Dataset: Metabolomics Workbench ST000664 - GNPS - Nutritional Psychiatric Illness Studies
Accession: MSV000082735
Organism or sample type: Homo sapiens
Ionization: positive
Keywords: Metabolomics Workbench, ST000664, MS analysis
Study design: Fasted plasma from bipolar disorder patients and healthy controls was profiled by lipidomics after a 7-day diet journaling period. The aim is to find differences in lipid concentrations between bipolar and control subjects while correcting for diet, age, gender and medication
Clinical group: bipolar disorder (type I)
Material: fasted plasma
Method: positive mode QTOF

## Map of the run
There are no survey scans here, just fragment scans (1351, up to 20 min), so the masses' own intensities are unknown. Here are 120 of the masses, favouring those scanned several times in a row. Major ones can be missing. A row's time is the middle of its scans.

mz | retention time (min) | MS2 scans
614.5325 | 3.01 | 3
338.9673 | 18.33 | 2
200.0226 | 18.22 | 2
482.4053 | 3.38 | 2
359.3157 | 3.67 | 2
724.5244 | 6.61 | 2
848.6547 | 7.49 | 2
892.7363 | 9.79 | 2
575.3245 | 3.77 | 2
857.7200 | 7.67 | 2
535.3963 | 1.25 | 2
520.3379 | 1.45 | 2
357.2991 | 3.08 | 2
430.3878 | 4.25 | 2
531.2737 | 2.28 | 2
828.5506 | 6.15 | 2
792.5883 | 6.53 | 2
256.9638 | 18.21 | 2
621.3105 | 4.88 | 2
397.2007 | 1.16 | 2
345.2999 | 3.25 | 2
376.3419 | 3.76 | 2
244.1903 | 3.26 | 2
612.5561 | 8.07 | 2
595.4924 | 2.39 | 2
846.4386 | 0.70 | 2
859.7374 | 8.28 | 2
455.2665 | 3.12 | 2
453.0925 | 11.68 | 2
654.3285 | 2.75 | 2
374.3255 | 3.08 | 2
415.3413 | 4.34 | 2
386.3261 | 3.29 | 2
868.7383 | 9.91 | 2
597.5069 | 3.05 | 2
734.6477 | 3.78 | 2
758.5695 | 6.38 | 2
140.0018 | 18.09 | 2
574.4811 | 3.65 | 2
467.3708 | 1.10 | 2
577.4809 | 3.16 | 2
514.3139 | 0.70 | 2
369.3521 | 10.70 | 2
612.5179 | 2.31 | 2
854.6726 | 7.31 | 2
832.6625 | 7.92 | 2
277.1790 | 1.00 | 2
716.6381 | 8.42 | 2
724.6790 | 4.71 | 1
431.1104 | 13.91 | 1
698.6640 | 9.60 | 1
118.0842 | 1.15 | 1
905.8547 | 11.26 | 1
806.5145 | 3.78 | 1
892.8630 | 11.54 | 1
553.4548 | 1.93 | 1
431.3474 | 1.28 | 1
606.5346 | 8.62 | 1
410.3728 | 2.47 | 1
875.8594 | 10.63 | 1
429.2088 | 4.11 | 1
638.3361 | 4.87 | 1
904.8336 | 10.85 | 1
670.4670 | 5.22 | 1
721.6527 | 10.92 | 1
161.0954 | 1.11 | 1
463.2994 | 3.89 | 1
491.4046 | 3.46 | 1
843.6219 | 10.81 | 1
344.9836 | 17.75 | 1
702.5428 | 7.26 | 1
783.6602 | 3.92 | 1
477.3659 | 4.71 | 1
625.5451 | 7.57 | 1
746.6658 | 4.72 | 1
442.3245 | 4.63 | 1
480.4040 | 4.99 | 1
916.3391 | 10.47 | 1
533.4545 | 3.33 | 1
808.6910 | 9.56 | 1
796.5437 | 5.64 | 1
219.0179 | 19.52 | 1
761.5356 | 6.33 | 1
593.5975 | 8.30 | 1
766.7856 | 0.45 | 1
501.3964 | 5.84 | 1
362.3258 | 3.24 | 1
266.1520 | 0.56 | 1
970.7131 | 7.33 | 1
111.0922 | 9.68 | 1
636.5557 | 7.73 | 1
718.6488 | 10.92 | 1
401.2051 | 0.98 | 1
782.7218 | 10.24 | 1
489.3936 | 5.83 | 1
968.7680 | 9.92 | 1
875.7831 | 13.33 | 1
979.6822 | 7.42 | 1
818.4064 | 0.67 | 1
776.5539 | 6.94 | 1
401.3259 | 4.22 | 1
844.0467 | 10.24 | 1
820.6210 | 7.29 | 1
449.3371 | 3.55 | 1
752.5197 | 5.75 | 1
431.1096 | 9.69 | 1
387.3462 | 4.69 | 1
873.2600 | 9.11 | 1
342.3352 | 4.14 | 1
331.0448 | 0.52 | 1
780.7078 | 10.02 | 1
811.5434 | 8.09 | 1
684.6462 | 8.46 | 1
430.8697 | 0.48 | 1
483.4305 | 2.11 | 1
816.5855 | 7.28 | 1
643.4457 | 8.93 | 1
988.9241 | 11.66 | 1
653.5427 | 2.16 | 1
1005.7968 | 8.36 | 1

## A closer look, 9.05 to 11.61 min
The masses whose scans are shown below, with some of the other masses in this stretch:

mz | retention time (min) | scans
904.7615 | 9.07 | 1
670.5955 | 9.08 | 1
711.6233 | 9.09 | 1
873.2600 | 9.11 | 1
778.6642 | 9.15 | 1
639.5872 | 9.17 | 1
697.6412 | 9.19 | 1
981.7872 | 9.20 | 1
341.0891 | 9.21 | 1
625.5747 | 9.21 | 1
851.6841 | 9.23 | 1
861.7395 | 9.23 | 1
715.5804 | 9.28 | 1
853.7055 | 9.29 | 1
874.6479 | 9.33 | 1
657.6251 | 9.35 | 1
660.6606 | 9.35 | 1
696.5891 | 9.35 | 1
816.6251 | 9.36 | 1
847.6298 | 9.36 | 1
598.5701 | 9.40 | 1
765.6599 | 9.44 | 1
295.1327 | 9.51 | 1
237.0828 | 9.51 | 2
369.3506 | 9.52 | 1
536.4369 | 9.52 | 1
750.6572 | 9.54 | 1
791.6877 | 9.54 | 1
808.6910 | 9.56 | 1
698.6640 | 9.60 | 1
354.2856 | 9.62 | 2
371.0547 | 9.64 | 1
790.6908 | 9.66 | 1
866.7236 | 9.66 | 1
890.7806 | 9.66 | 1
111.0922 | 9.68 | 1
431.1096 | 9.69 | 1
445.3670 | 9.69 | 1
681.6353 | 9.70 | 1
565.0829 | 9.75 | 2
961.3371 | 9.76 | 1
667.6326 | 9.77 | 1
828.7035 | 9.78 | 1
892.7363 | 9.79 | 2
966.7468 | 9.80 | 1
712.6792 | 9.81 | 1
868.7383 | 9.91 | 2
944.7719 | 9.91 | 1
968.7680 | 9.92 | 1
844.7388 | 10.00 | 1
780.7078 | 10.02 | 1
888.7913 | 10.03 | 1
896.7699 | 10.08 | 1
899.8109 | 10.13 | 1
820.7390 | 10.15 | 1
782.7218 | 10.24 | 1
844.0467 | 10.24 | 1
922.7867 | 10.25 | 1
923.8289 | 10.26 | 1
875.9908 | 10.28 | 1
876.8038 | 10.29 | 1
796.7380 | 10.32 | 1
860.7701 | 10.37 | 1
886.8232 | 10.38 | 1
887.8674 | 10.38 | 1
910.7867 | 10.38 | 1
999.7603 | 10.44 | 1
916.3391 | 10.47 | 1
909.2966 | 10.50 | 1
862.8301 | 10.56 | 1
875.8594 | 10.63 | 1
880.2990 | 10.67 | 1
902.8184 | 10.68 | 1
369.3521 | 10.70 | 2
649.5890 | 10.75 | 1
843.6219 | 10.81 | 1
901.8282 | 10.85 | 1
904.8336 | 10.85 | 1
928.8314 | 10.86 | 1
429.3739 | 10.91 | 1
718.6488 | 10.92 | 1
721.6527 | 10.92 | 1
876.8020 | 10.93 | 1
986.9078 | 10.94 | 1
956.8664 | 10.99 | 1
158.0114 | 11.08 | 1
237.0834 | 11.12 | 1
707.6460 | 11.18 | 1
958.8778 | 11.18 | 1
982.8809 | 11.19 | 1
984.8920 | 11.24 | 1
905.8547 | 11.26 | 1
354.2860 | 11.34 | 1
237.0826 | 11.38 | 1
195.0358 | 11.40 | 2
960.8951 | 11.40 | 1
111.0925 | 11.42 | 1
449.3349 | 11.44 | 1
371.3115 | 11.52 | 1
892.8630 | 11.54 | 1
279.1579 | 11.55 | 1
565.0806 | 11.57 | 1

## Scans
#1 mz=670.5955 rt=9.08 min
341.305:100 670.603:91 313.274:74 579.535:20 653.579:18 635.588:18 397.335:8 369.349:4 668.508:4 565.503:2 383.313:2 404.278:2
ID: Ion formula probably C40H80NO6+.
Annotated peaks: 670.603: C40H80NO6+ (precursor) | 579.535: C37H71O4+ (loss of C3H9NO2) | 341.305: C21H41O3+ | 313.274: C19H37O3+

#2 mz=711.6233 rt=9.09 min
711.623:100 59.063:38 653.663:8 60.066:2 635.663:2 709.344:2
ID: Ion formula probably C42H83N2O6+. Another ion of the same compound would help confirm this.

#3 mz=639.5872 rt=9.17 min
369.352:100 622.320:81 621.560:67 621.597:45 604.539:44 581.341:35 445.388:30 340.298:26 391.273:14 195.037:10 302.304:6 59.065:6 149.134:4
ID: Ion formula probably C40H79O5+. A better scan would help confirm this. Much of the strong signal is not assigned to this ion.

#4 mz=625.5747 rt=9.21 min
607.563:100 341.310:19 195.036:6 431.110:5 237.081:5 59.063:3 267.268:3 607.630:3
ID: Ion formula probably C39H77O5+.
Annotated peaks: 607.563: C39H75O4+ (loss of H2O)

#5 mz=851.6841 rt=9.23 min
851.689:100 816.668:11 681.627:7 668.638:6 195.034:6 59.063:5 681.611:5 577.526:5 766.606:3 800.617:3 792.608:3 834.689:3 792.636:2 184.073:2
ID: Ion formula probably C53H91N2O6+. Another ion of the same compound would help confirm this.

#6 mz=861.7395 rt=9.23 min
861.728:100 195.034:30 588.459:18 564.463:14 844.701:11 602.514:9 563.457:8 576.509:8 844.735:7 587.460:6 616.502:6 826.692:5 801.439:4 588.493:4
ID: Ion formula probably C53H98NO7+. What was isolated is the M+1 isotope of that ion.

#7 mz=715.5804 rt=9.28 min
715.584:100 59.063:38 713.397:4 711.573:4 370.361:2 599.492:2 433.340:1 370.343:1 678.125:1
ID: Ion formula probably C43H80NaO6+. Another ion of the same compound would help confirm this.

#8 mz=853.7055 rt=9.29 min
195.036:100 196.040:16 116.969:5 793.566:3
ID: Ion formula probably C53H93N2O6+. Another ion of the same compound would help confirm this. Much of the strong signal is not assigned to this ion.

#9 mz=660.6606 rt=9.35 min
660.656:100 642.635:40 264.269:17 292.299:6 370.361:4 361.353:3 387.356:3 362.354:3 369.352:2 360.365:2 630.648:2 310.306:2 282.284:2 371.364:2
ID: Tentative formulas, best first: C44H86NO2+, score 0.22. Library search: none.

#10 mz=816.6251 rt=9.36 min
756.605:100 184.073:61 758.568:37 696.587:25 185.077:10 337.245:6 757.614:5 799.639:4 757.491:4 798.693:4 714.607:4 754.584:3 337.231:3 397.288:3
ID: Ion formula probably C47H88NNaO6P+. Another ion of the same compound would help confirm this. Confidence 0.78.
Annotated peaks: 756.605: C45H84NNaO4P+ (loss of C2H4O2)

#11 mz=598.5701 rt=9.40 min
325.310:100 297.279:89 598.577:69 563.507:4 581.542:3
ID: Tentative formulas, best first: C39H72N3O+, score 0.12. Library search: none.

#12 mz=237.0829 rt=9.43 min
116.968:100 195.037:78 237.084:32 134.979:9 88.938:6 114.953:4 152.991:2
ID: Reads as inorganic or metal-containing ion. Confidence 0.93.

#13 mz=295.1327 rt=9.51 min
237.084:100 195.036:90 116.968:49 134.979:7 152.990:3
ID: Ion formula probably C19H19O3+. Another ion of the same compound would help confirm this. Much of the strong signal is not assigned to this ion.

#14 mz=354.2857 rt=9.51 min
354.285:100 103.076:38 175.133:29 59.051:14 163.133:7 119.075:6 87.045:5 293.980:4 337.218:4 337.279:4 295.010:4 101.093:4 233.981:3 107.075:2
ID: Ion formula probably C17H40NO6+. A better scan would help confirm this. Confidence 0.70.
Annotated peaks: 354.285: C17H40NO6+ (precursor) | 175.133: C9H19O3+ | 163.133: C8H19O3+ | 103.076: C5H11O2+ | 87.045: C4H7O2+
Candidates for C17H36O6 [M+NH4]+, with the chance of each: CCCCOCCOCCOCOCCOCCOCCCC: 0.11 | not listed: 0.89

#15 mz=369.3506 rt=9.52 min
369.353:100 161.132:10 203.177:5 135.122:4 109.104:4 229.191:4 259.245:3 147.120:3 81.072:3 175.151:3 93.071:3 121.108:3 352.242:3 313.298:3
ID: Ion formula C27H45+; adduct and structure open.

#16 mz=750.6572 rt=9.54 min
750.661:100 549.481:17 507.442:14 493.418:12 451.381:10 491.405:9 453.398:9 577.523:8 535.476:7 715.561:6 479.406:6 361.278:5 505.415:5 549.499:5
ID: Ion formula probably C46H88NO6+. A better scan would help confirm this.

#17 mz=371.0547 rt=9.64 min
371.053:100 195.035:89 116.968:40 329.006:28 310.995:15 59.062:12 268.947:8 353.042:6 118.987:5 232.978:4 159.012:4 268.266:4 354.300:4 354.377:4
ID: Reads as metal adduct ion. Confidence 0.78.

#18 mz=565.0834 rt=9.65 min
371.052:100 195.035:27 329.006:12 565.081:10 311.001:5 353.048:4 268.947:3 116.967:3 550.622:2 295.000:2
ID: Tentative formulas, best first: C16H27N2O16P2+, score 0.13. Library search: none.

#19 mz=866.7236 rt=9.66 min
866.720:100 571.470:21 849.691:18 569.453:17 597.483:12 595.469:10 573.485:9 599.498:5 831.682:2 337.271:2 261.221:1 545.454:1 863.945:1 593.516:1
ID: Ion formula C55H96NO6+; adduct and structure open.

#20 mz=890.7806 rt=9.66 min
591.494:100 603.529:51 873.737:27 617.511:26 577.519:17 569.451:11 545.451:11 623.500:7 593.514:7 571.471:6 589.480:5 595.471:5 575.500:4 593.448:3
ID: Ion formula C55H104NO7+; adduct and structure open. A better scan would help confirm this.

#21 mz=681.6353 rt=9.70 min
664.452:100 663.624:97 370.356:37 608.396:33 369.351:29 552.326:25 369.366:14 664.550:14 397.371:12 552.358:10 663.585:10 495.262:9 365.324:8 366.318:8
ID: Ion formula C43H85O5+; adduct and structure open. A better scan would help confirm this.

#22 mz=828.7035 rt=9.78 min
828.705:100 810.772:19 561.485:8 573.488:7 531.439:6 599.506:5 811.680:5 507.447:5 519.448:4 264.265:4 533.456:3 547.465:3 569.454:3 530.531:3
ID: Ion formula probably C52H94NO6+. Confidence 0.84.
Annotated peaks: 828.705: C52H94NO6+ (precursor) | 811.680: C52H91O6+ (loss of NH3) | 599.506: C39H67O4+ | 573.488: C37H65O4+ | 569.454: C37H61O4+ | 561.485: C36H65O4+ | 533.456: C34H61O4+ | 531.439: C34H59O4+ | 530.531: C36H68NO+ | 507.447: C35H57NO+•

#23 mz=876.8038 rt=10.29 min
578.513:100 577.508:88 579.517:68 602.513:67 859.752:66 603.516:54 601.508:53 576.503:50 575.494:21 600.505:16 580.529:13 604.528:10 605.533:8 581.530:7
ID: Ion formula C55H106NO6+; adduct and structure open. A better scan would help confirm this.

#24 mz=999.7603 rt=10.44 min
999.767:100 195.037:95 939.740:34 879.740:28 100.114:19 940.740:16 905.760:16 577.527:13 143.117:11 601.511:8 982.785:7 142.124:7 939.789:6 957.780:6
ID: Mass differences fit C2H4O2 to 939.740. Low-mass fragments fit 142.124 C8H16NO+. No confident formula. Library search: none.

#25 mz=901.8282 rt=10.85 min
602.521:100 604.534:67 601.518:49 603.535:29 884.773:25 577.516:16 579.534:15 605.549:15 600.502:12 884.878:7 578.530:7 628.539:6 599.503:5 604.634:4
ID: Ion formula probably C57H109N2O5+. Another ion of the same compound would help confirm this. Confidence 0.85.
Annotated peaks: 605.549: C39H73O4+ | 604.534: C38H70NO4+ | 603.535: C39H71O4+ | 601.518: C39H69O4+ | 579.534: C37H71O4+

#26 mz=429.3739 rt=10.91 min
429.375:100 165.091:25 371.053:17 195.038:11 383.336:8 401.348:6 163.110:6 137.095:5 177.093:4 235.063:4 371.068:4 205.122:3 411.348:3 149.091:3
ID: Ion formula C29H49O2+; adduct and structure open. May be an in-source fragment.

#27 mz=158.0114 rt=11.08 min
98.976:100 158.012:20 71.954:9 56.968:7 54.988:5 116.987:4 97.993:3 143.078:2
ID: Reads as inorganic or metal-containing ion. Confidence 0.80.

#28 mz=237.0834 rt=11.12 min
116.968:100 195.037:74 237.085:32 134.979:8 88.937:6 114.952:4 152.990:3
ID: Reads as inorganic or metal-containing ion. Confidence 0.93.

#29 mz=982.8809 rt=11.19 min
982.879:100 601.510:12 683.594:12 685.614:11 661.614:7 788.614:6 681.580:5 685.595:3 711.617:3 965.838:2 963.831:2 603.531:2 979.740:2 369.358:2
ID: Ion formula probably C63H116NO6+. Confidence 0.84.
Annotated peaks: 982.879: C63H116NO6+ (precursor) | 711.617: C46H81NO4+• | 685.614: C45H81O4+ | 683.594: C45H79O4+ | 681.580: C45H77O4+ | 661.614: C43H81O4+ | 601.510: C38H67NO4+•

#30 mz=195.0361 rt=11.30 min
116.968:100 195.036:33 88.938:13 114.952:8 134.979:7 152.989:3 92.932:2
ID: Reads as inorganic or metal-containing ion. Confidence 0.80.

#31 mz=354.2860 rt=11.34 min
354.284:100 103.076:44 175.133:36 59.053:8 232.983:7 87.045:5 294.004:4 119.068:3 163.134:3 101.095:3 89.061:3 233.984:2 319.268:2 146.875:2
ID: C17H40NO6+; most likely C17H36O6 as [M+NH4]+. No structure assigned. A better scan would help confirm this. Confidence 0.83.
Annotated peaks: 354.284: C17H40NO6+ (precursor) | 175.133: C9H19O3+ | 163.134: C8H19O3+ | 103.076: C5H11O2+ | 89.061: C4H9O2+
Candidates for C17H36O6 [M+NH4]+, with the chance of each: CCCCOCCOCCOCOCCOCCOCCCC: 0.34 | not listed: 0.66

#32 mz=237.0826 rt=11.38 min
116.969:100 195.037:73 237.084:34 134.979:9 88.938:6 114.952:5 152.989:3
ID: Reads as inorganic or metal-containing ion. Confidence 0.93.

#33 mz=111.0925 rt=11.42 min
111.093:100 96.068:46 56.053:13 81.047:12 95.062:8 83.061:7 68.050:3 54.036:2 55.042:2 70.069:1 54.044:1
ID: Mass differences fit C2H4 to 83.061. Low-mass fragments fit 83.061 C4H7N2+, 68.050 C4H6N+. No confident formula. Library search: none.

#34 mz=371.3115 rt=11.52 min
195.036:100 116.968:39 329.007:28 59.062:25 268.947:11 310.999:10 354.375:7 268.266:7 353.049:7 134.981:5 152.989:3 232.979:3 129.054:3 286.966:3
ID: Ion formula probably C17H43N2O6+. Another ion of the same compound would help confirm this. Much of the strong signal is not assigned to this ion.

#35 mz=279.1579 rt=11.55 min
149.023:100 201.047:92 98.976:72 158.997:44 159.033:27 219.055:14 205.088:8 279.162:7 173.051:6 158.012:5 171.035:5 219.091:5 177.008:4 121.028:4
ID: Likely calcium adduct ion: CaC10H27N2O4+. Confidence 0.73.

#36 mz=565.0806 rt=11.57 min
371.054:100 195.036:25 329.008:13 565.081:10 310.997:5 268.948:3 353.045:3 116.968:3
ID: Tentative formulas, best first: C27H22N2O8PS+, score 0.09. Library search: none.

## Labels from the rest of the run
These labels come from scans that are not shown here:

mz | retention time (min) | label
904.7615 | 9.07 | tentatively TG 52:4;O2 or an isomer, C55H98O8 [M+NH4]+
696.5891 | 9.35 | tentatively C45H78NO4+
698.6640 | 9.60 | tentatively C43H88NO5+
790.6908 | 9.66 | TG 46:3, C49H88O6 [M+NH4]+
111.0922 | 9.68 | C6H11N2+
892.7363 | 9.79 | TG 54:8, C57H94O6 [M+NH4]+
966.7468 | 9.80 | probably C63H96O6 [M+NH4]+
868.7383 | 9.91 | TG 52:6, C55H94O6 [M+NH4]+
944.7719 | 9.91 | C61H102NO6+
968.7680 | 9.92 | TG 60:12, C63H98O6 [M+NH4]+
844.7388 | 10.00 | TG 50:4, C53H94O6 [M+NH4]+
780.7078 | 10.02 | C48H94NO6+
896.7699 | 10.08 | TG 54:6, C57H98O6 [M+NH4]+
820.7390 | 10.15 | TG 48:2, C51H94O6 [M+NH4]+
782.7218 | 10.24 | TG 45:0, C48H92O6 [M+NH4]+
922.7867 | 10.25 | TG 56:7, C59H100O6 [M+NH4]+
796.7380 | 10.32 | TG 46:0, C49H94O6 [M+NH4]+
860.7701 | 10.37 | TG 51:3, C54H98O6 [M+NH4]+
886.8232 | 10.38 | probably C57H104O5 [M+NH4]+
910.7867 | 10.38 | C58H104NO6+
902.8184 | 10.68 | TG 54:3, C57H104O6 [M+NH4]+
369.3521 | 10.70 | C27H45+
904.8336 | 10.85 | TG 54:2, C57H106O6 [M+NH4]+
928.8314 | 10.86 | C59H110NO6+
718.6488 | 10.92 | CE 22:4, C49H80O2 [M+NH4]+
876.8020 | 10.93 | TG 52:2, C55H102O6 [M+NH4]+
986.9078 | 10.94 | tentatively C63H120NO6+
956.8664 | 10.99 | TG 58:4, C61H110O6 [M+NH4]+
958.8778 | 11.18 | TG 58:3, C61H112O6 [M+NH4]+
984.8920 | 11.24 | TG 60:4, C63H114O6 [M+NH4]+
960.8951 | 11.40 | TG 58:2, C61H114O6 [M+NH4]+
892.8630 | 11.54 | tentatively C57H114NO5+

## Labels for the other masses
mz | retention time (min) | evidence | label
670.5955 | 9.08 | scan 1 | tentatively C40H80NO6+
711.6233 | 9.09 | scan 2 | tentatively C42H83N2O6+
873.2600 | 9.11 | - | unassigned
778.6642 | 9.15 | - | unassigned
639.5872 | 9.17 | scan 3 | tentatively C40H79O5+ (the spectrum may be mixed)
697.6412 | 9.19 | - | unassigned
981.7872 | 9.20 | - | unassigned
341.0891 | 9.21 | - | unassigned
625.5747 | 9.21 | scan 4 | tentatively C39H77O5+
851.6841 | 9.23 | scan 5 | tentatively C53H91N2O6+
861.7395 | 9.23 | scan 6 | perhaps an isotope peak of C53H98NO7+
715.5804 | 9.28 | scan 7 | tentatively C43H80NaO6+
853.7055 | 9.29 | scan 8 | tentatively C53H93N2O6+ (the spectrum may be mixed)
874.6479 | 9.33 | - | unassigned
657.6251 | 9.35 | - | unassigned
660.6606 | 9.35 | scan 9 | unassigned
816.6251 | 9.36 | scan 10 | tentatively C47H88NNaO6P+
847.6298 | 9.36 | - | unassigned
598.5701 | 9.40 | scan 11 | unassigned
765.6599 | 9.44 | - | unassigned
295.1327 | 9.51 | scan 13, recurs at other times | tentatively C19H19O3+ (the spectrum may be mixed) (perhaps background, or a peak's tail)
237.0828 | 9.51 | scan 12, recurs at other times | probably an inorganic or metal-containing ion (perhaps background, or a peak's tail)
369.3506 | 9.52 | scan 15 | probably C27H45+
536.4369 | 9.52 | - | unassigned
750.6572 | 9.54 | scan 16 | tentatively C46H88NO6+
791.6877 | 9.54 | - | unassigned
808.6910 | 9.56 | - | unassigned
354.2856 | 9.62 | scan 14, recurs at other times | tentatively C17H40NO6+ (perhaps background, or a peak's tail)
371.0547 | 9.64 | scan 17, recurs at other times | probably a metal adduct ion (perhaps background, or a peak's tail)
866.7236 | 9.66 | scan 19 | probably C55H96NO6+
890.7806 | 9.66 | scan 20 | probably C55H104NO7+
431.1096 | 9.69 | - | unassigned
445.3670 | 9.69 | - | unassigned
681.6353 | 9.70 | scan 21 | probably C43H85O5+
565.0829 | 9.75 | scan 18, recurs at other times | unassigned (perhaps background, or a peak's tail)
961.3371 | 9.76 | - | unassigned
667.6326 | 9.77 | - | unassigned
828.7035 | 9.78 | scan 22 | tentatively C52H94NO6+
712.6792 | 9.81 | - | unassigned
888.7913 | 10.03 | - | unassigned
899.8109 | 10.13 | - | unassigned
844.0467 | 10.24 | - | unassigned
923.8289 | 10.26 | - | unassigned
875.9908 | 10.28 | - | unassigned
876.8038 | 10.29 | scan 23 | probably C55H106NO6+
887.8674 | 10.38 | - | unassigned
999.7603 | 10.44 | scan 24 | unassigned
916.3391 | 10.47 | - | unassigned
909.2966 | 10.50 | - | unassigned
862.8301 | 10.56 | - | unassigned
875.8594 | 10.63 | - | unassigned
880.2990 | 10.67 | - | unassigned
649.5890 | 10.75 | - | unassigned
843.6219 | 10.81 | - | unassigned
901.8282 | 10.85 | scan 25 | tentatively C57H109N2O5+
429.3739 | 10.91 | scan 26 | probably C29H49O2+
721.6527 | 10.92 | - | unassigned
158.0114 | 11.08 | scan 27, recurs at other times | probably an inorganic or metal-containing ion (perhaps background, or a peak's tail)
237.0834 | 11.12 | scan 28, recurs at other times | probably an inorganic or metal-containing ion (perhaps background, or a peak's tail)
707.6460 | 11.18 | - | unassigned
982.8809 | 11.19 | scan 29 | tentatively C63H116NO6+
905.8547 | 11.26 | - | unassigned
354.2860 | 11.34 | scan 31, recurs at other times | probably C17H36O6 [M+NH4]+ (perhaps background, or a peak's tail)
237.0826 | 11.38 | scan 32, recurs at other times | probably an inorganic or metal-containing ion (perhaps background, or a peak's tail)
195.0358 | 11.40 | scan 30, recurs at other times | probably an inorganic or metal-containing ion (perhaps background, or a peak's tail)
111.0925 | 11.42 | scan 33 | unassigned
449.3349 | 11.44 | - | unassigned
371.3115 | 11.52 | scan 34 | tentatively C17H43N2O6+ (the spectrum may be mixed)
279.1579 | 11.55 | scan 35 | probably a calcium adduct ion
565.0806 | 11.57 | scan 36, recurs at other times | unassigned (perhaps background, or a peak's tail)